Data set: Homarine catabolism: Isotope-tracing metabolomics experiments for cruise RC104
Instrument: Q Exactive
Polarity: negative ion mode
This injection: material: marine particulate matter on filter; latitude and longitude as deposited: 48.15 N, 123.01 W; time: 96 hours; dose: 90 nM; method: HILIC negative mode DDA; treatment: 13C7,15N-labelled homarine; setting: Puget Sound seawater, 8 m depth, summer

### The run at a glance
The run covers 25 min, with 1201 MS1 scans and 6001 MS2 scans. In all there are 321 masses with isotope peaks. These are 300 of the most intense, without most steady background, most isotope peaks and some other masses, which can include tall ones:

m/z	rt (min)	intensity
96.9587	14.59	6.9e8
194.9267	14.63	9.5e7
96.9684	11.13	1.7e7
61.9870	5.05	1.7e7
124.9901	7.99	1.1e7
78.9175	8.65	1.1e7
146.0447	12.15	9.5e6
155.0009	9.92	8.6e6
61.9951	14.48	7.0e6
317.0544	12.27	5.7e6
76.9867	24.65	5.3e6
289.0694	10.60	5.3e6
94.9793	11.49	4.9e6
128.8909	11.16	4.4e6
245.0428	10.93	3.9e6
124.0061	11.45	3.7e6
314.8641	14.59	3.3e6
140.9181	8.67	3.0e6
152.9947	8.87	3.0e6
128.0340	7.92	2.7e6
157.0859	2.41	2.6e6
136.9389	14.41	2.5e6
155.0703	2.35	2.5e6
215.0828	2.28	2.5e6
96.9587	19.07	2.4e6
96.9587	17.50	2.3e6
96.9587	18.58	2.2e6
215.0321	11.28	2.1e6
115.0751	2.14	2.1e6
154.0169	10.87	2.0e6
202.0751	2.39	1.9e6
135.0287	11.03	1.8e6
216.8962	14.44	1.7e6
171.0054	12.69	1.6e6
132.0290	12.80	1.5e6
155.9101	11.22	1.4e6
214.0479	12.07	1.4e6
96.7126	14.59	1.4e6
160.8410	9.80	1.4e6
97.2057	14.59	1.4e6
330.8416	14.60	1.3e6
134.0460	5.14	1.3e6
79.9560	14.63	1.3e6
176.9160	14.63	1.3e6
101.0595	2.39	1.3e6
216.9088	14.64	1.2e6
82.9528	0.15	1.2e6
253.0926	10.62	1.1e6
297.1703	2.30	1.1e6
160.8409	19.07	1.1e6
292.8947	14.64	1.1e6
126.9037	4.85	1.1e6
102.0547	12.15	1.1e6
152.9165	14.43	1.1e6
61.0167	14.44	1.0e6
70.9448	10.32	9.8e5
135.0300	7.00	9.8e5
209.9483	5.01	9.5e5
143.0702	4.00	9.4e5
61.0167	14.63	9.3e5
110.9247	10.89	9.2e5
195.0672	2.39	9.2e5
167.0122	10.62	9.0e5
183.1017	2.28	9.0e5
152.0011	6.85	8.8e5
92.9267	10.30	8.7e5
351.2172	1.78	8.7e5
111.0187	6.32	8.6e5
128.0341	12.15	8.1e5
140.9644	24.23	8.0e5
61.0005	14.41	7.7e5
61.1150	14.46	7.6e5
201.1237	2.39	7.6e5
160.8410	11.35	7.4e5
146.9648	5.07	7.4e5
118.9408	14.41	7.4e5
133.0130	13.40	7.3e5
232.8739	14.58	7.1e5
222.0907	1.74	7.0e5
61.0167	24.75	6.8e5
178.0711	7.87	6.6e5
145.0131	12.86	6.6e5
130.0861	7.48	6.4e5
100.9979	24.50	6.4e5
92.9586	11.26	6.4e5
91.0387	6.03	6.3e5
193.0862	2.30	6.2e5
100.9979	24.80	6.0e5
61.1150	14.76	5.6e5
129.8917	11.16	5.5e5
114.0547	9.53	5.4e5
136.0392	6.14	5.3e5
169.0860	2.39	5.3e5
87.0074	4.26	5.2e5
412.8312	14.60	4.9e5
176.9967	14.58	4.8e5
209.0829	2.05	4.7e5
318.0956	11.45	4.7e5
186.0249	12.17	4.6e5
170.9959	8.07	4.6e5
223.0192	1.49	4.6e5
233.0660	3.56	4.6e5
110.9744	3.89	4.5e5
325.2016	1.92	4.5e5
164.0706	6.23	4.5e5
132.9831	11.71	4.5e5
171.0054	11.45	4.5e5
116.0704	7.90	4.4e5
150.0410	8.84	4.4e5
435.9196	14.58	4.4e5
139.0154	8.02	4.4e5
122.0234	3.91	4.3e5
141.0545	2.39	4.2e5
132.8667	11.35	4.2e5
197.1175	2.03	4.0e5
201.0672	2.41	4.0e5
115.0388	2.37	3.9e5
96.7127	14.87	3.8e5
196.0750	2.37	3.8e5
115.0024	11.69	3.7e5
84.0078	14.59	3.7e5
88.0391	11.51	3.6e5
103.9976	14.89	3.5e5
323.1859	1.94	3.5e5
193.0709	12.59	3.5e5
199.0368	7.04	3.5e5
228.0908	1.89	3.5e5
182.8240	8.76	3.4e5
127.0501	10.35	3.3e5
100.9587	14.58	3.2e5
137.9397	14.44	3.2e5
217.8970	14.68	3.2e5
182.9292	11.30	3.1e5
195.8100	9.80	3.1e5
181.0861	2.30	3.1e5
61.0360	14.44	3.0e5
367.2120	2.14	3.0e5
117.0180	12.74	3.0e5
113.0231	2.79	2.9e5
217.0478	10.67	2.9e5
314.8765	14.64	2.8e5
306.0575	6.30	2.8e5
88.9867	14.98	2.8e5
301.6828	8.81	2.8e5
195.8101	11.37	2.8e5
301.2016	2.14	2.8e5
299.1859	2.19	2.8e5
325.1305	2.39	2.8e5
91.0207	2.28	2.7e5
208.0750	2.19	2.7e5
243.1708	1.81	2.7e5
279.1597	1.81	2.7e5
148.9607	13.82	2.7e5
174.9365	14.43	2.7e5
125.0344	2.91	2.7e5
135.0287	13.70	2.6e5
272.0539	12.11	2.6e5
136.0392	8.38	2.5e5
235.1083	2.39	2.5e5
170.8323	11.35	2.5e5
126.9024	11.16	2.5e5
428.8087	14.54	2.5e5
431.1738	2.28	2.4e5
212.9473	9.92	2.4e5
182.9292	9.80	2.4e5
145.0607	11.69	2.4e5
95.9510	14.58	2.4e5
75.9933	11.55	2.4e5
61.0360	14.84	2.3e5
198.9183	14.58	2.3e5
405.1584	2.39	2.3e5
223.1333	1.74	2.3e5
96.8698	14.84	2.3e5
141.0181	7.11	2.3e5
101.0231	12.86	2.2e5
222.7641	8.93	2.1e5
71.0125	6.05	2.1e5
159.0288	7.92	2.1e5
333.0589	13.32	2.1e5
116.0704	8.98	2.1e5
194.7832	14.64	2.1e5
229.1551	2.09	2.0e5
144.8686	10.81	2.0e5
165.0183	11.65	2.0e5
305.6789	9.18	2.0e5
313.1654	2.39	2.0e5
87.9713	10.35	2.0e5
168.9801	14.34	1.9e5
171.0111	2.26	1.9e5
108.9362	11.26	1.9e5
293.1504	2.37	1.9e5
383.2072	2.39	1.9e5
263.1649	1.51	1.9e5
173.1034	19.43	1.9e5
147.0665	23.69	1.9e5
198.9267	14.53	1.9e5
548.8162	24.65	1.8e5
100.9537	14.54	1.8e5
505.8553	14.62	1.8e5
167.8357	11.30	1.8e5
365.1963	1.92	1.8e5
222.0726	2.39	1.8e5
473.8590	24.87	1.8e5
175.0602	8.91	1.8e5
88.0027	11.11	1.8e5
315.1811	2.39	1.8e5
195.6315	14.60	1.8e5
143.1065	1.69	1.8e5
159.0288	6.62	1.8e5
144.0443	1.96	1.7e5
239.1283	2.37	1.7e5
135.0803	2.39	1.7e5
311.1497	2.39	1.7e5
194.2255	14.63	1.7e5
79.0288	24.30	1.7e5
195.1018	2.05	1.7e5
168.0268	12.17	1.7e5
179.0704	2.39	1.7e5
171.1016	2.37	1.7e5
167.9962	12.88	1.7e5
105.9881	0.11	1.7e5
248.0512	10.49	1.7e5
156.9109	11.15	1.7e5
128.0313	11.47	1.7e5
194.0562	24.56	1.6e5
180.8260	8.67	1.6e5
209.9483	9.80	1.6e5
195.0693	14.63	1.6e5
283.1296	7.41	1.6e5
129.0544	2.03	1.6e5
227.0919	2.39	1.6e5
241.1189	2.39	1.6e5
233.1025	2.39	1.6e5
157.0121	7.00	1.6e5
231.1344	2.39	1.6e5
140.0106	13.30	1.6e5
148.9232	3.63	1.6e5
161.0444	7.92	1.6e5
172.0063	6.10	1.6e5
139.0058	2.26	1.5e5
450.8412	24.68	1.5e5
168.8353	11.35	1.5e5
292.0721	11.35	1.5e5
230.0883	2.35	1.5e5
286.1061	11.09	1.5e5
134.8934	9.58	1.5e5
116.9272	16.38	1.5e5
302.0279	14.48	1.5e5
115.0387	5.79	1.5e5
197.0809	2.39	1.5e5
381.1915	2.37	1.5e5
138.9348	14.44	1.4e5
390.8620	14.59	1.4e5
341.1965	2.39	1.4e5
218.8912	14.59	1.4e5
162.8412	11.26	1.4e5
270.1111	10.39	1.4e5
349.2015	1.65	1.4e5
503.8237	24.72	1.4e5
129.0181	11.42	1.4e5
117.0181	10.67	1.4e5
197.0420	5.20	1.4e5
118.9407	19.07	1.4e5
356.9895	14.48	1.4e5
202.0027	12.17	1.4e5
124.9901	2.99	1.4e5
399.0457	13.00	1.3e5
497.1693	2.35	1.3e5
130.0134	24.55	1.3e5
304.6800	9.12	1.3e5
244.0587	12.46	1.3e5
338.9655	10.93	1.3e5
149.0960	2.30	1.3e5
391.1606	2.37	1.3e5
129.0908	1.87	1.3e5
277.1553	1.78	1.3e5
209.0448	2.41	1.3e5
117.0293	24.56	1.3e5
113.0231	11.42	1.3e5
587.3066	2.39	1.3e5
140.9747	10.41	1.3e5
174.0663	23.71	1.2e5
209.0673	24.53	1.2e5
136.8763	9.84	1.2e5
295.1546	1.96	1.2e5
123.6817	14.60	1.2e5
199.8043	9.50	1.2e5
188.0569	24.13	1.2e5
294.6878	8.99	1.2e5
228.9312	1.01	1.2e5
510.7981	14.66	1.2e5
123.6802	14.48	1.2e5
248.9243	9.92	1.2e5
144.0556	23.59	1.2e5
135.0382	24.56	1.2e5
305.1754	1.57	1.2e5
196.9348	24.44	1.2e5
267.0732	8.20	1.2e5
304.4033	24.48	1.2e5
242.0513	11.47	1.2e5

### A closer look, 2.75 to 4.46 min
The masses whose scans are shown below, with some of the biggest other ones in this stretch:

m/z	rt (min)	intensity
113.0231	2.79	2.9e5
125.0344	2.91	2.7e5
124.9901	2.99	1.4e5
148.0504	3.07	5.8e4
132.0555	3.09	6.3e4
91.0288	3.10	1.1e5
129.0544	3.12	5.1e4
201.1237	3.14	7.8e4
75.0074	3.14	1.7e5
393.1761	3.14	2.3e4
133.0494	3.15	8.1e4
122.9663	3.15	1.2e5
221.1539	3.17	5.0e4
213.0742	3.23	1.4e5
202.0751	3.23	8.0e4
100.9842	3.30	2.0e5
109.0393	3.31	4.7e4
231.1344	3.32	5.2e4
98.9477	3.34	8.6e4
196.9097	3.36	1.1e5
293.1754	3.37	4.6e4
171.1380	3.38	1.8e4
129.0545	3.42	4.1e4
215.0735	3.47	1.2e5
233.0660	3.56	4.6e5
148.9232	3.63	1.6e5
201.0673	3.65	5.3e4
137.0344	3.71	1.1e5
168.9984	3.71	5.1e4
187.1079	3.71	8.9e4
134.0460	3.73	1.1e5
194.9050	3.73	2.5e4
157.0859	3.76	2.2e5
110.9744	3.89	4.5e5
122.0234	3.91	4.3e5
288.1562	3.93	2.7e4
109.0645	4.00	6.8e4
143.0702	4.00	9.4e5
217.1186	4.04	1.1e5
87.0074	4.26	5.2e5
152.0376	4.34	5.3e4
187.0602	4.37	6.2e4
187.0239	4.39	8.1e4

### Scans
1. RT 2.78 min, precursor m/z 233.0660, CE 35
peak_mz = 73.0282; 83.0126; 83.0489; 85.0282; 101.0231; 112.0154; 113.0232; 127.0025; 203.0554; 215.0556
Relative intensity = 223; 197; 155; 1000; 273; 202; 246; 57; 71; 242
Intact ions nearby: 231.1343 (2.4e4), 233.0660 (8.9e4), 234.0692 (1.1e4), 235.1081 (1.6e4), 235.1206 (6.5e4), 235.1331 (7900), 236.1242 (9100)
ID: Best ion formula, uncertain: C9H13O7-. Estimated probability 0.51.
Assigned peaks:
- 127.0025: C5H3O4-
- 113.0232: C5H5O3-
- 112.0154: C5H4O3-•
- 101.0231: C4H5O3-
- 85.0282: C4H5O2-
- 83.0489: C5H7O-
- 83.0126: C4H3O2-
- 73.0282: C3H5O2-

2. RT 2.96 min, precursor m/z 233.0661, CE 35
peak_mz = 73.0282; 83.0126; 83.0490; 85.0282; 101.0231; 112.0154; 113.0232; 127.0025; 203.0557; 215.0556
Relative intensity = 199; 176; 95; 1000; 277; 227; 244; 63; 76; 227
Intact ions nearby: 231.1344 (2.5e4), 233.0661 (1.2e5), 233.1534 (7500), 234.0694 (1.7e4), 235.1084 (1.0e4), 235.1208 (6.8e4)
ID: Best ion formula, uncertain: C9H13O7-. Estimated probability 0.51.
Assigned peaks:
- 127.0025: C5H3O4-
- 113.0232: C5H5O3-
- 112.0154: C5H4O3-•
- 101.0231: C4H5O3-
- 85.0282: C4H5O2-
- 83.0490: C5H7O-
- 83.0126: C4H3O2-
- 73.0282: C3H5O2-

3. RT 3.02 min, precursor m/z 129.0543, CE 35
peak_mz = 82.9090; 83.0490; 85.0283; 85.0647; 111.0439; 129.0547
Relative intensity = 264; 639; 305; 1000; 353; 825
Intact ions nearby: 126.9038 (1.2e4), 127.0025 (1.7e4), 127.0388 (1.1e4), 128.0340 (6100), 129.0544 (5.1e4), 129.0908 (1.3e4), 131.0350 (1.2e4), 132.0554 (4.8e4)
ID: Composition C6H9O3-; not identified further. Estimated probability 0.91.
Assigned peaks:
- 129.0547: precursor
- 111.0439: C6H7O2-
- 85.0647: C5H9O-
- 85.0283: C4H5O2-
- 83.0490: C5H7O-

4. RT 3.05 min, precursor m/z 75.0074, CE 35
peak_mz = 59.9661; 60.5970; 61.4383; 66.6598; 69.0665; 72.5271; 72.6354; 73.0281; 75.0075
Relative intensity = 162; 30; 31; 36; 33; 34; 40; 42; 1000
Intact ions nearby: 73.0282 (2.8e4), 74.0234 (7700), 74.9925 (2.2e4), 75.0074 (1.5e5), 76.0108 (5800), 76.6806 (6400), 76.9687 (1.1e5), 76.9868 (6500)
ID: Likely inorganic or metal-containing ion. A better scan would help confirm this. Estimated probability 0.78.

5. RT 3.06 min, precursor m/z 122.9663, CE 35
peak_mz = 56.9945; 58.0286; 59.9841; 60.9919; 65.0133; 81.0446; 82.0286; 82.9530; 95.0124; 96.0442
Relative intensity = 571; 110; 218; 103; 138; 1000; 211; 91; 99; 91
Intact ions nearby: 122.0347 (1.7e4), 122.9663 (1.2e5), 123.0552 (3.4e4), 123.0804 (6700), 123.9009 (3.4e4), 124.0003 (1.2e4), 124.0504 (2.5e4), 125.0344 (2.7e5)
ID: No confident formula. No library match.

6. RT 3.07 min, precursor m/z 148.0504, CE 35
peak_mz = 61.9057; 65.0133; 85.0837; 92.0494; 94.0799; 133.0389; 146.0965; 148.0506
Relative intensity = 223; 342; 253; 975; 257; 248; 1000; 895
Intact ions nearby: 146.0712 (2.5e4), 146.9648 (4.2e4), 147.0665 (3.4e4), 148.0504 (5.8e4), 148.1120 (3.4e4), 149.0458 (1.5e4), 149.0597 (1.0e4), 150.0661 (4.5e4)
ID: Small ions: 92.0494 C6H6N-. No confident formula. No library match.

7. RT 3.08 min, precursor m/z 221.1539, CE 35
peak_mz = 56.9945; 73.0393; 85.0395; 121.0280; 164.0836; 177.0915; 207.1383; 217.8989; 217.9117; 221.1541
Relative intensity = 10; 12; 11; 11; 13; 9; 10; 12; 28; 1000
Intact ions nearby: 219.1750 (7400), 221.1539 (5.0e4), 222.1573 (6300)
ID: No confident formula. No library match.

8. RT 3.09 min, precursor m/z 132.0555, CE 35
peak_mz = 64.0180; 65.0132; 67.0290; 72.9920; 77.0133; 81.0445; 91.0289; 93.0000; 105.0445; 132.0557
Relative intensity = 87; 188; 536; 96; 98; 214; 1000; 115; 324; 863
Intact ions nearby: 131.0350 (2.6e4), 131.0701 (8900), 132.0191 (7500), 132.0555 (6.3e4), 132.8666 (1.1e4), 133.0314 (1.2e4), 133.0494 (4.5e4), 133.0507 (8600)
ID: Losses from the precursor: HCN to 105.0445. Small ions: 105.0445 C6H5N2-, 91.0289 C5H3N2-, 64.0180 C4H2N-. No confident formula. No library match.

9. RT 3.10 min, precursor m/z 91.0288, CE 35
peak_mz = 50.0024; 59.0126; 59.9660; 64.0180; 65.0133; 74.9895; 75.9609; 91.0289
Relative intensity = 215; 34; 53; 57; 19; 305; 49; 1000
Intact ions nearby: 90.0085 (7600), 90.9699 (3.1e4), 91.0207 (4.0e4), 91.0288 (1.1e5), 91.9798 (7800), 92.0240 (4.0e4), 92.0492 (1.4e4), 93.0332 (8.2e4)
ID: Losses from the precursor: HCN to 64.0180. Small ions: 64.0180 C4H2N-. No confident formula. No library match.

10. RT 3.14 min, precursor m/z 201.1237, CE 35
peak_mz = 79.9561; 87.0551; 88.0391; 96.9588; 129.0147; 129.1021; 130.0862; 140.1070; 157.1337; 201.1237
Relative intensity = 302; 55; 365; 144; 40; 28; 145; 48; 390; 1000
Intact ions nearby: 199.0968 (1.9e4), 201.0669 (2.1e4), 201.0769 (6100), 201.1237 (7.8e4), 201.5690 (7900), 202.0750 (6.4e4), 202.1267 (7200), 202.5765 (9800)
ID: Losses from the precursor: CO2 to 157.1337. Small ions: 157.1337 C8H17N2O-, 140.1070 C8H14NO-, 130.0862 C6H12NO2-, 88.0391 C3H6NO2-, 87.0551 C3H7N2O-. No confident formula. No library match.

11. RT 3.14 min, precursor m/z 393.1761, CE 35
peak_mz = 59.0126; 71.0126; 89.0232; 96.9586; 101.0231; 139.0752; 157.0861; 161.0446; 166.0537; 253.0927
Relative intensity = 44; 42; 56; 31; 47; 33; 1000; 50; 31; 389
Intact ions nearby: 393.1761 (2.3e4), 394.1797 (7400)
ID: Small ions: 157.0861 C8H13O3-, 89.0232 C3H5O3-. No confident formula. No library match.

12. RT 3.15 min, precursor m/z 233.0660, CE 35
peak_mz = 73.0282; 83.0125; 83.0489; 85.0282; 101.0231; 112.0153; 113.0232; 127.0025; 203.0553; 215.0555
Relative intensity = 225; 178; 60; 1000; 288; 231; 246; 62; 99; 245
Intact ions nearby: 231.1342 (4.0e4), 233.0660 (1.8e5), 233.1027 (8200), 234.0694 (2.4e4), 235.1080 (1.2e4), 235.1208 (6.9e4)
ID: Best ion formula, uncertain: C9H13O7-. Estimated probability 0.51.
Assigned peaks:
- 127.0025: C5H3O4-
- 113.0232: C5H5O3-
- 112.0153: C5H4O3-•
- 101.0231: C4H5O3-
- 85.0282: C4H5O2-
- 83.0489: C5H7O-
- 83.0125: C4H3O2-
- 73.0282: C3H5O2-

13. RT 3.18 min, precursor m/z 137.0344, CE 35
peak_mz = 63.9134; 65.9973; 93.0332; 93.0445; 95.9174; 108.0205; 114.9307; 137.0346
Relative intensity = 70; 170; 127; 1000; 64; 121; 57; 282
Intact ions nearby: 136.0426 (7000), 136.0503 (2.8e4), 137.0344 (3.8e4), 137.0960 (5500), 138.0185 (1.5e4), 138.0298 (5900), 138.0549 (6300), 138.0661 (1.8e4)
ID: Losses from the precursor: CO2 to 93.0445. Small ions: 93.0445 C5H5N2-. No confident formula. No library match.

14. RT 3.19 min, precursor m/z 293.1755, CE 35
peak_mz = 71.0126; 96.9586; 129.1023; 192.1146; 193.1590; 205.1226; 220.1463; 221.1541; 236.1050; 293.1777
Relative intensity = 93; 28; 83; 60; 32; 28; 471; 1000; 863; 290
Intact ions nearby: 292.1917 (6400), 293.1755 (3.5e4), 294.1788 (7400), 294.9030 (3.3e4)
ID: Composition C17H25O4-; not identified further. A better scan would help confirm this.

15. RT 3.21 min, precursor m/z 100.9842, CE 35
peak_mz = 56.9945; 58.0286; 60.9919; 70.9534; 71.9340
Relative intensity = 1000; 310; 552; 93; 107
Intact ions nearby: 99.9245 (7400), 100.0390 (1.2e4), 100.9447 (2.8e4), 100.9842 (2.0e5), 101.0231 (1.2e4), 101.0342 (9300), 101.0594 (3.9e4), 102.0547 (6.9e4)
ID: Losses from the precursor: CO2 to 56.9945. No confident formula. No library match.

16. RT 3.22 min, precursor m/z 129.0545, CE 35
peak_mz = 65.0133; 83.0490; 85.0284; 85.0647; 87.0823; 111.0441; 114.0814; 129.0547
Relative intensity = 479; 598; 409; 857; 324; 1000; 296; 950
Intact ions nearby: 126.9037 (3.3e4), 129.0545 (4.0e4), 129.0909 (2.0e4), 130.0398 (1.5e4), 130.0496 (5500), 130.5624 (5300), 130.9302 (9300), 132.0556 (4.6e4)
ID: Composition C6H9O3-; not identified further. Estimated probability 0.91.
Assigned peaks:
- 129.0547: precursor
- 111.0441: C6H7O2-
- 85.0647: C5H9O-
- 85.0284: C4H5O2-
- 83.0490: C5H7O-

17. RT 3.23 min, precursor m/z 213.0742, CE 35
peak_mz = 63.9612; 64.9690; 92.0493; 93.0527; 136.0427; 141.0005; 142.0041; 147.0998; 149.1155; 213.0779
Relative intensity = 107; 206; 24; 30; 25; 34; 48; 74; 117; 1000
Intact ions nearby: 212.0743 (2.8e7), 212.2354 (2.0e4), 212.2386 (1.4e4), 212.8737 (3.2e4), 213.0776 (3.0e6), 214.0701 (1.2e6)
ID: Small ions: 92.0493 C6H6N-. No confident formula. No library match. The spectrum may be mixed.

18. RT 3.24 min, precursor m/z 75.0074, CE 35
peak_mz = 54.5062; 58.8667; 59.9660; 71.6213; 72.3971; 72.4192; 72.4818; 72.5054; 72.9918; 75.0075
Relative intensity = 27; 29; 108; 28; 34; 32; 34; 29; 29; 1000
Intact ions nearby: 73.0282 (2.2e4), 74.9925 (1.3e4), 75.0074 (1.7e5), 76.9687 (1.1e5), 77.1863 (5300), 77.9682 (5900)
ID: Likely inorganic or metal-containing ion. A better scan would help confirm this. Estimated probability 0.78.

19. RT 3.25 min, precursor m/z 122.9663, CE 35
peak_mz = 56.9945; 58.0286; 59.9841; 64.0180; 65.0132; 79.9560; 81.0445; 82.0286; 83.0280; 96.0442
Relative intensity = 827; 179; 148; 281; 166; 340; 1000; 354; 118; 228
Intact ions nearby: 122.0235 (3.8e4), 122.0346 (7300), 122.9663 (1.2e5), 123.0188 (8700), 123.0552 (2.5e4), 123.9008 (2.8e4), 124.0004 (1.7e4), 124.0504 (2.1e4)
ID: No confident formula. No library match.

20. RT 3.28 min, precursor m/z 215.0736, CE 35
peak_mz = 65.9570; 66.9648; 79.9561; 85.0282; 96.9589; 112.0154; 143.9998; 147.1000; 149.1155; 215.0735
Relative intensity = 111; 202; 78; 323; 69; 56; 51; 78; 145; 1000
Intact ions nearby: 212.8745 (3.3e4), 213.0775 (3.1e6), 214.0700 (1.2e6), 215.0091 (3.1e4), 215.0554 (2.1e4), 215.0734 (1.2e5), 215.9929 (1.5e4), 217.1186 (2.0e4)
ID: Small ions: 85.0282 C4H5O2-. No confident formula. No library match.

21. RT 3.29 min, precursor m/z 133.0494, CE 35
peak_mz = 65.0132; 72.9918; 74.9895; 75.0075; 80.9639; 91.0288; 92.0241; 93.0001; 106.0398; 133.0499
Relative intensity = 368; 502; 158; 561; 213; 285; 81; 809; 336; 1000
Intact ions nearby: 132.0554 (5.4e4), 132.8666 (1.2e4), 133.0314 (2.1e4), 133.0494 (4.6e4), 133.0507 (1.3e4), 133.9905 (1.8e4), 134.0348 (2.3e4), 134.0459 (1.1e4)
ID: Small ions: 92.0241 C4H2N3-, 91.0288 C5H3N2-, 75.0075 C2H3O3-, 72.9918 C2HO3-. No confident formula. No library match. The spectrum may be mixed.

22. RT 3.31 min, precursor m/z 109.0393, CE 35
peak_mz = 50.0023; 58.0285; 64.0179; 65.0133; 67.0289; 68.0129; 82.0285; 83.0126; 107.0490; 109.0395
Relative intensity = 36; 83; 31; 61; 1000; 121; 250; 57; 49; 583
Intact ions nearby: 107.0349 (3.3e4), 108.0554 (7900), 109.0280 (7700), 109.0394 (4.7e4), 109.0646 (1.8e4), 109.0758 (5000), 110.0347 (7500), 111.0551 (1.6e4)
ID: Losses from the precursor: HCN to 82.0285, C2H2O to 67.0289. Small ions: 82.0285 C4H4NO-, 68.0129 C3H2NO-, 67.0289 C3H3N2-. No confident formula. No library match.

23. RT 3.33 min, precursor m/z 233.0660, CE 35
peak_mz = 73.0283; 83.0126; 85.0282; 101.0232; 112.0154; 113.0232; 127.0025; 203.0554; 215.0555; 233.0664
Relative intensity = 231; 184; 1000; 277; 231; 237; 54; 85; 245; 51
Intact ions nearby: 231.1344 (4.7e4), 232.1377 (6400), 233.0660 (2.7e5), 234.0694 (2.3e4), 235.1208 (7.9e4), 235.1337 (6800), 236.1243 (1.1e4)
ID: Best ion formula, uncertain: C9H13O7-. Estimated probability 0.51.
Assigned peaks:
- 233.0664: precursor
- 127.0025: C5H3O4-
- 113.0232: C5H5O3-
- 112.0154: C5H4O3-•
- 101.0232: C4H5O3-
- 85.0282: C4H5O2-
- 83.0126: C4H3O2-
- 73.0283: C3H5O2-

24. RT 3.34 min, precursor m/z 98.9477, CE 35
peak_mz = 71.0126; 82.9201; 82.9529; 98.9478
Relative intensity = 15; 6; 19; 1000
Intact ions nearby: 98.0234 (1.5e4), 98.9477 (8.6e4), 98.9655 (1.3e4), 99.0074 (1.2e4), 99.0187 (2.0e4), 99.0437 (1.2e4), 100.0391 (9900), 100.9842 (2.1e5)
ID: Likely inorganic or metal-containing ion. A better scan would help confirm this. Estimated probability 0.76.

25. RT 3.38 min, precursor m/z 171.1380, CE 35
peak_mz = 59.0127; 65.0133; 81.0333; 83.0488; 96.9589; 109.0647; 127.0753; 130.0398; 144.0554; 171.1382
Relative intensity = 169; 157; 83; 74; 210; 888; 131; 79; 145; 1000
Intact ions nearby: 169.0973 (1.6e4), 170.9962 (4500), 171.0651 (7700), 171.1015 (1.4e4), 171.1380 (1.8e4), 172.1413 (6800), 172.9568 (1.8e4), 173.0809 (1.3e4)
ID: Small ions: 127.0753 C7H11O2-, 59.0127 C2H3O2-. No confident formula. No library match. The spectrum may be mixed.

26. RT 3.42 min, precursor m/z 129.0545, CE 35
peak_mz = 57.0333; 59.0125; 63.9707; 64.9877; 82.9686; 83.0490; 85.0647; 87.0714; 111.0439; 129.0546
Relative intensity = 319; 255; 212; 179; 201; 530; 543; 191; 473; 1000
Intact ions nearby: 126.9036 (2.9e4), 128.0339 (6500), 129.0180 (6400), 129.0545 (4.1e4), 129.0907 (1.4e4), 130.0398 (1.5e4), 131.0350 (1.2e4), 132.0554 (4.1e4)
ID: Composition C6H9O3-; not identified further. Estimated probability 1.00.
Assigned peaks:
- 129.0546: precursor
- 111.0439: C6H7O2-
- 85.0647: C5H9O-
- 83.0490: C5H7O-
- 59.0125: C2H3O2-
- 57.0333: C3H5O-

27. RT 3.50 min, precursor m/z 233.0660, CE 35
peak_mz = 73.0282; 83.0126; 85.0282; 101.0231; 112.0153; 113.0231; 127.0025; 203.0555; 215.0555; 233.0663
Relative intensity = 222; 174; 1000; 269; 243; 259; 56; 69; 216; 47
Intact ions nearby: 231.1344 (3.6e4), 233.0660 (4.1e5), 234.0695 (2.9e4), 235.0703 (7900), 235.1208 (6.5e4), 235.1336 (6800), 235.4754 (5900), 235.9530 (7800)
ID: Best ion formula, uncertain: C9H13O7-. Estimated probability 0.51.
Assigned peaks:
- 233.0663: precursor
- 127.0025: C5H3O4-
- 113.0231: C5H5O3-
- 112.0153: C5H4O3-•
- 101.0231: C4H5O3-
- 85.0282: C4H5O2-
- 83.0126: C4H3O2-
- 73.0282: C3H5O2-

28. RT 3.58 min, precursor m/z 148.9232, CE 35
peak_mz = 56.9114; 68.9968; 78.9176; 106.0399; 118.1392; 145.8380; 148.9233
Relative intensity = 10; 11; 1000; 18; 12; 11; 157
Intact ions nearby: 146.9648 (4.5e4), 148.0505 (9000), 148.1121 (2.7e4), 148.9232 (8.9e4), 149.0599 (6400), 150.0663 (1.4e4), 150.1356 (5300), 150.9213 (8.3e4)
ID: Candidate ion formulas, none certain: C3H2BrO2-, score 0.80. Top candidate: [M-H]- of C3H3BrO2. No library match.

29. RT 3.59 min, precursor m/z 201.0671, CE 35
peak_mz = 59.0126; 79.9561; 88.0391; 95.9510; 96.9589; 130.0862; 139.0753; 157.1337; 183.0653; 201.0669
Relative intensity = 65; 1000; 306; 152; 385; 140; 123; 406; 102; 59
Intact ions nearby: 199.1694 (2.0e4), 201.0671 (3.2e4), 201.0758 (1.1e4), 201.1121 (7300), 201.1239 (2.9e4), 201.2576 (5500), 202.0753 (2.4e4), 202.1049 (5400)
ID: Small ions: 88.0391 C3H6NO2-, 59.0126 C2H3O2-. No confident formula. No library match. The spectrum may be mixed.

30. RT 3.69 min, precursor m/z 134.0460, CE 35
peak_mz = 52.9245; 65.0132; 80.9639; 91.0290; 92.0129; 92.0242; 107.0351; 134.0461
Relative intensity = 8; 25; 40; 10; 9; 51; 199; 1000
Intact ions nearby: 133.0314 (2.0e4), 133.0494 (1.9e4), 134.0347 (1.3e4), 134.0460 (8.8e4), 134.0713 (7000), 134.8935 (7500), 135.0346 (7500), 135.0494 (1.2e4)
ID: Composition C5H4N5-; not identified further. Estimated probability 1.00.
Assigned peaks:
- 134.0461: precursor
- 107.0351: C4H3N4-
- 92.0242: C4H2N3-
- 65.0132: C3HN2-

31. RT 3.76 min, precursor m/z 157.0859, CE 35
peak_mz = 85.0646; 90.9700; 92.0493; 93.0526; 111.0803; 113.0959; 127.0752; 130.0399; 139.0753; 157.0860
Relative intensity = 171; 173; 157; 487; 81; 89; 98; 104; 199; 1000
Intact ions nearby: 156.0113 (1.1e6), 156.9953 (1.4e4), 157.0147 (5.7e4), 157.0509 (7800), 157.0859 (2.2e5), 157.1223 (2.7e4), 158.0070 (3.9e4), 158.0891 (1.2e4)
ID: Composition C8H13O3-; not identified further.

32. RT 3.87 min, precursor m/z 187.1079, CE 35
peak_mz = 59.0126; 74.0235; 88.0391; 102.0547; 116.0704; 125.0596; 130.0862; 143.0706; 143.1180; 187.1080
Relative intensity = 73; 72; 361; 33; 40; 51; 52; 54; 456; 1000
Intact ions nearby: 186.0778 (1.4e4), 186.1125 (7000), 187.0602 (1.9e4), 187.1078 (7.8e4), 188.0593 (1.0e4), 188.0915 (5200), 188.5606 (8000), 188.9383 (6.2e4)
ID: Likely formula C8H16N2O3 ([M-H]-, ion C8H15N2O3-). Estimated probability 0.90. Likely class: Carboxylic acids and derivatives.
Assigned peaks:
- 187.1080: precursor
- 143.1180: C7H15N2O-
- 143.0706: C7H11O3-
- 130.0862: C6H12NO2-
- 125.0596: C7H9O2-
- 116.0704: C5H10NO2-
- 102.0547: C4H8NO2-
- 88.0391: C3H6NO2-
- 74.0235: C2H4NO2-
- 59.0126: C2H3O2-

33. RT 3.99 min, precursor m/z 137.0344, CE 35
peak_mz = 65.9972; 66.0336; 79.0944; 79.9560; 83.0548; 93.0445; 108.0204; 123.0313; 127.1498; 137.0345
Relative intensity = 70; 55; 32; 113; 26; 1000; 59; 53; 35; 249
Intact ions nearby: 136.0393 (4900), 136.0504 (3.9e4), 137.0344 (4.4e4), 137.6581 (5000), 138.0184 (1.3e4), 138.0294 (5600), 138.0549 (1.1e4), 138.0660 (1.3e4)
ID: Losses from the precursor: CO2 to 93.0445. Small ions: 93.0445 C5H5N2-, 66.0336 C4H4N-. No confident formula. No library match.

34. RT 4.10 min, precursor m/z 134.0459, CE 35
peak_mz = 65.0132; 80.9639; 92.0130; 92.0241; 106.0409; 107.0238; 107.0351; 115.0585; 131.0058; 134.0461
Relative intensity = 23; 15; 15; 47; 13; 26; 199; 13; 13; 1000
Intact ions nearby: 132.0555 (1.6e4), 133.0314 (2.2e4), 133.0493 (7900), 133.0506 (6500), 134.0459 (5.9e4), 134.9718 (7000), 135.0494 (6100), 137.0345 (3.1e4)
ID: Losses from the precursor: HCN to 107.0351. Small ions: 92.0241 C4H2N3-. No confident formula. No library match.

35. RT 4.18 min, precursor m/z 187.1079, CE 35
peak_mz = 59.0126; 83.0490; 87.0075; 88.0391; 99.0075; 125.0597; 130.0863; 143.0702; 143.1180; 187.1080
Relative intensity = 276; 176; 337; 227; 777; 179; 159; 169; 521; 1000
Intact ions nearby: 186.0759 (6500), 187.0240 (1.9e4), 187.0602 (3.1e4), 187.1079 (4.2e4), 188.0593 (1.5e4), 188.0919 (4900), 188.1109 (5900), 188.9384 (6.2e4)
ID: Likely formula C8H16N2O3 ([M-H]-, ion C8H15N2O3-). Estimated probability 0.86. Likely class: Carboxylic acids and derivatives. The spectrum may be mixed.
Candidates for C8H16N2O3 [M-H]-, with the chance of each:
- Gly-Leu, CC(C)CC(NC(=O)CN)C(=O)O, p=10%
- Ala-Val, CC(N)C(=O)NC(C(=O)O)C(C)C, p=5%
- not listed, p=85%
Assigned peaks:
- 187.1080: precursor
- 143.1180: C7H15N2O-
- 143.0702: C7H11O3-
- 130.0863: C6H12NO2-
- 125.0597: C7H9O2-
- 99.0075: C4H3O3-
- 88.0391: C3H6NO2-
- 87.0075: C3H3O3-
- 83.0490: C5H7O-
- 59.0126: C2H3O2-

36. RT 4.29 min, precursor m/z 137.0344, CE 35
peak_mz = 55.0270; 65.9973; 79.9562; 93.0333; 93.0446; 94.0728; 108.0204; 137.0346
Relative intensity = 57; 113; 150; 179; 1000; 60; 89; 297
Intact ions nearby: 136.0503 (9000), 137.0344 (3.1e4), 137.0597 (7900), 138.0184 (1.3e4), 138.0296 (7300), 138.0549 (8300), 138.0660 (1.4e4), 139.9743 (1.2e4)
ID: Best ion formula, uncertain: C6H5N2O2-. A better scan would help confirm this. Estimated probability 0.80.
Assigned peaks:
- 137.0346: precursor
- 93.0446: C5H5N2-
- 65.9973: C3NO-

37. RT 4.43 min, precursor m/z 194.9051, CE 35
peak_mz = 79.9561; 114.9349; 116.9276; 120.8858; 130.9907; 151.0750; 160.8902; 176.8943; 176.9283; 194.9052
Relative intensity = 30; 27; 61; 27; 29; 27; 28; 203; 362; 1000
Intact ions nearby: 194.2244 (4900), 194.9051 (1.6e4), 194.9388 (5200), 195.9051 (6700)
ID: Likely inorganic or metal-containing ion. A better scan would help confirm this. Estimated probability 0.78.

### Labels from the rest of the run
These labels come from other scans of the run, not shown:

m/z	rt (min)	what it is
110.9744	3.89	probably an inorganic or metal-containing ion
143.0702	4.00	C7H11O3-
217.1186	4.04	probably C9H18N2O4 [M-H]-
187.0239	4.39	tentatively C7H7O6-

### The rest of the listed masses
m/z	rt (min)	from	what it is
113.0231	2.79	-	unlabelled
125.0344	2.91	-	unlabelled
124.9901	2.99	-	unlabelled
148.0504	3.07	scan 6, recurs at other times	unlabelled (perhaps background, or a peak's tail)
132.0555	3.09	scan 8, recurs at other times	unlabelled (perhaps background, or a peak's tail)
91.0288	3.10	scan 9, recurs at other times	unlabelled (perhaps background, or a peak's tail)
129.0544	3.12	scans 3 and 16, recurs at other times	C6H9O3- (perhaps background, or a peak's tail)
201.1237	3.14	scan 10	unlabelled
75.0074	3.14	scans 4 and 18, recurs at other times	probably an inorganic or metal-containing ion (perhaps background, or a peak's tail)
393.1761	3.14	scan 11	unlabelled
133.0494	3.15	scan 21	unlabelled
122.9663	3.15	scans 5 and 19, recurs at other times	unlabelled (perhaps background, or a peak's tail)
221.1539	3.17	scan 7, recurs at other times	unlabelled (perhaps background, or a peak's tail)
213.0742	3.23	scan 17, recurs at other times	unlabelled (perhaps background, or a peak's tail)
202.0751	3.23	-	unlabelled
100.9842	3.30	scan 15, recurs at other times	unlabelled (perhaps background, or a peak's tail)
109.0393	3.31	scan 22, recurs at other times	unlabelled (perhaps background, or a peak's tail)
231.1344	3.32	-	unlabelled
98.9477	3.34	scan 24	probably an inorganic or metal-containing ion
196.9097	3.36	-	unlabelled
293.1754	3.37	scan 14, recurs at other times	probably C17H25O4- (perhaps background, or a peak's tail)
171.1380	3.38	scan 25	unlabelled
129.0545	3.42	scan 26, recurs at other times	C6H9O3- (perhaps background, or a peak's tail)
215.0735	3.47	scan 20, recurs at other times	unlabelled (perhaps background, or a peak's tail)
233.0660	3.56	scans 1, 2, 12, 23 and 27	tentatively C9H13O7-
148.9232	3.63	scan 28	unlabelled
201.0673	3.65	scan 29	unlabelled
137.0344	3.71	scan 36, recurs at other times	tentatively C6H5N2O2- (perhaps background, or a peak's tail)
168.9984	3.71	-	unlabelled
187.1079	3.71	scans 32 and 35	probably C8H16N2O3 [M-H]-
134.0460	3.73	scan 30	C5H4N5-
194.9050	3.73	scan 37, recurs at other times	probably an inorganic or metal-containing ion (perhaps background, or a peak's tail)
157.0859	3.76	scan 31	probably C8H13O3-
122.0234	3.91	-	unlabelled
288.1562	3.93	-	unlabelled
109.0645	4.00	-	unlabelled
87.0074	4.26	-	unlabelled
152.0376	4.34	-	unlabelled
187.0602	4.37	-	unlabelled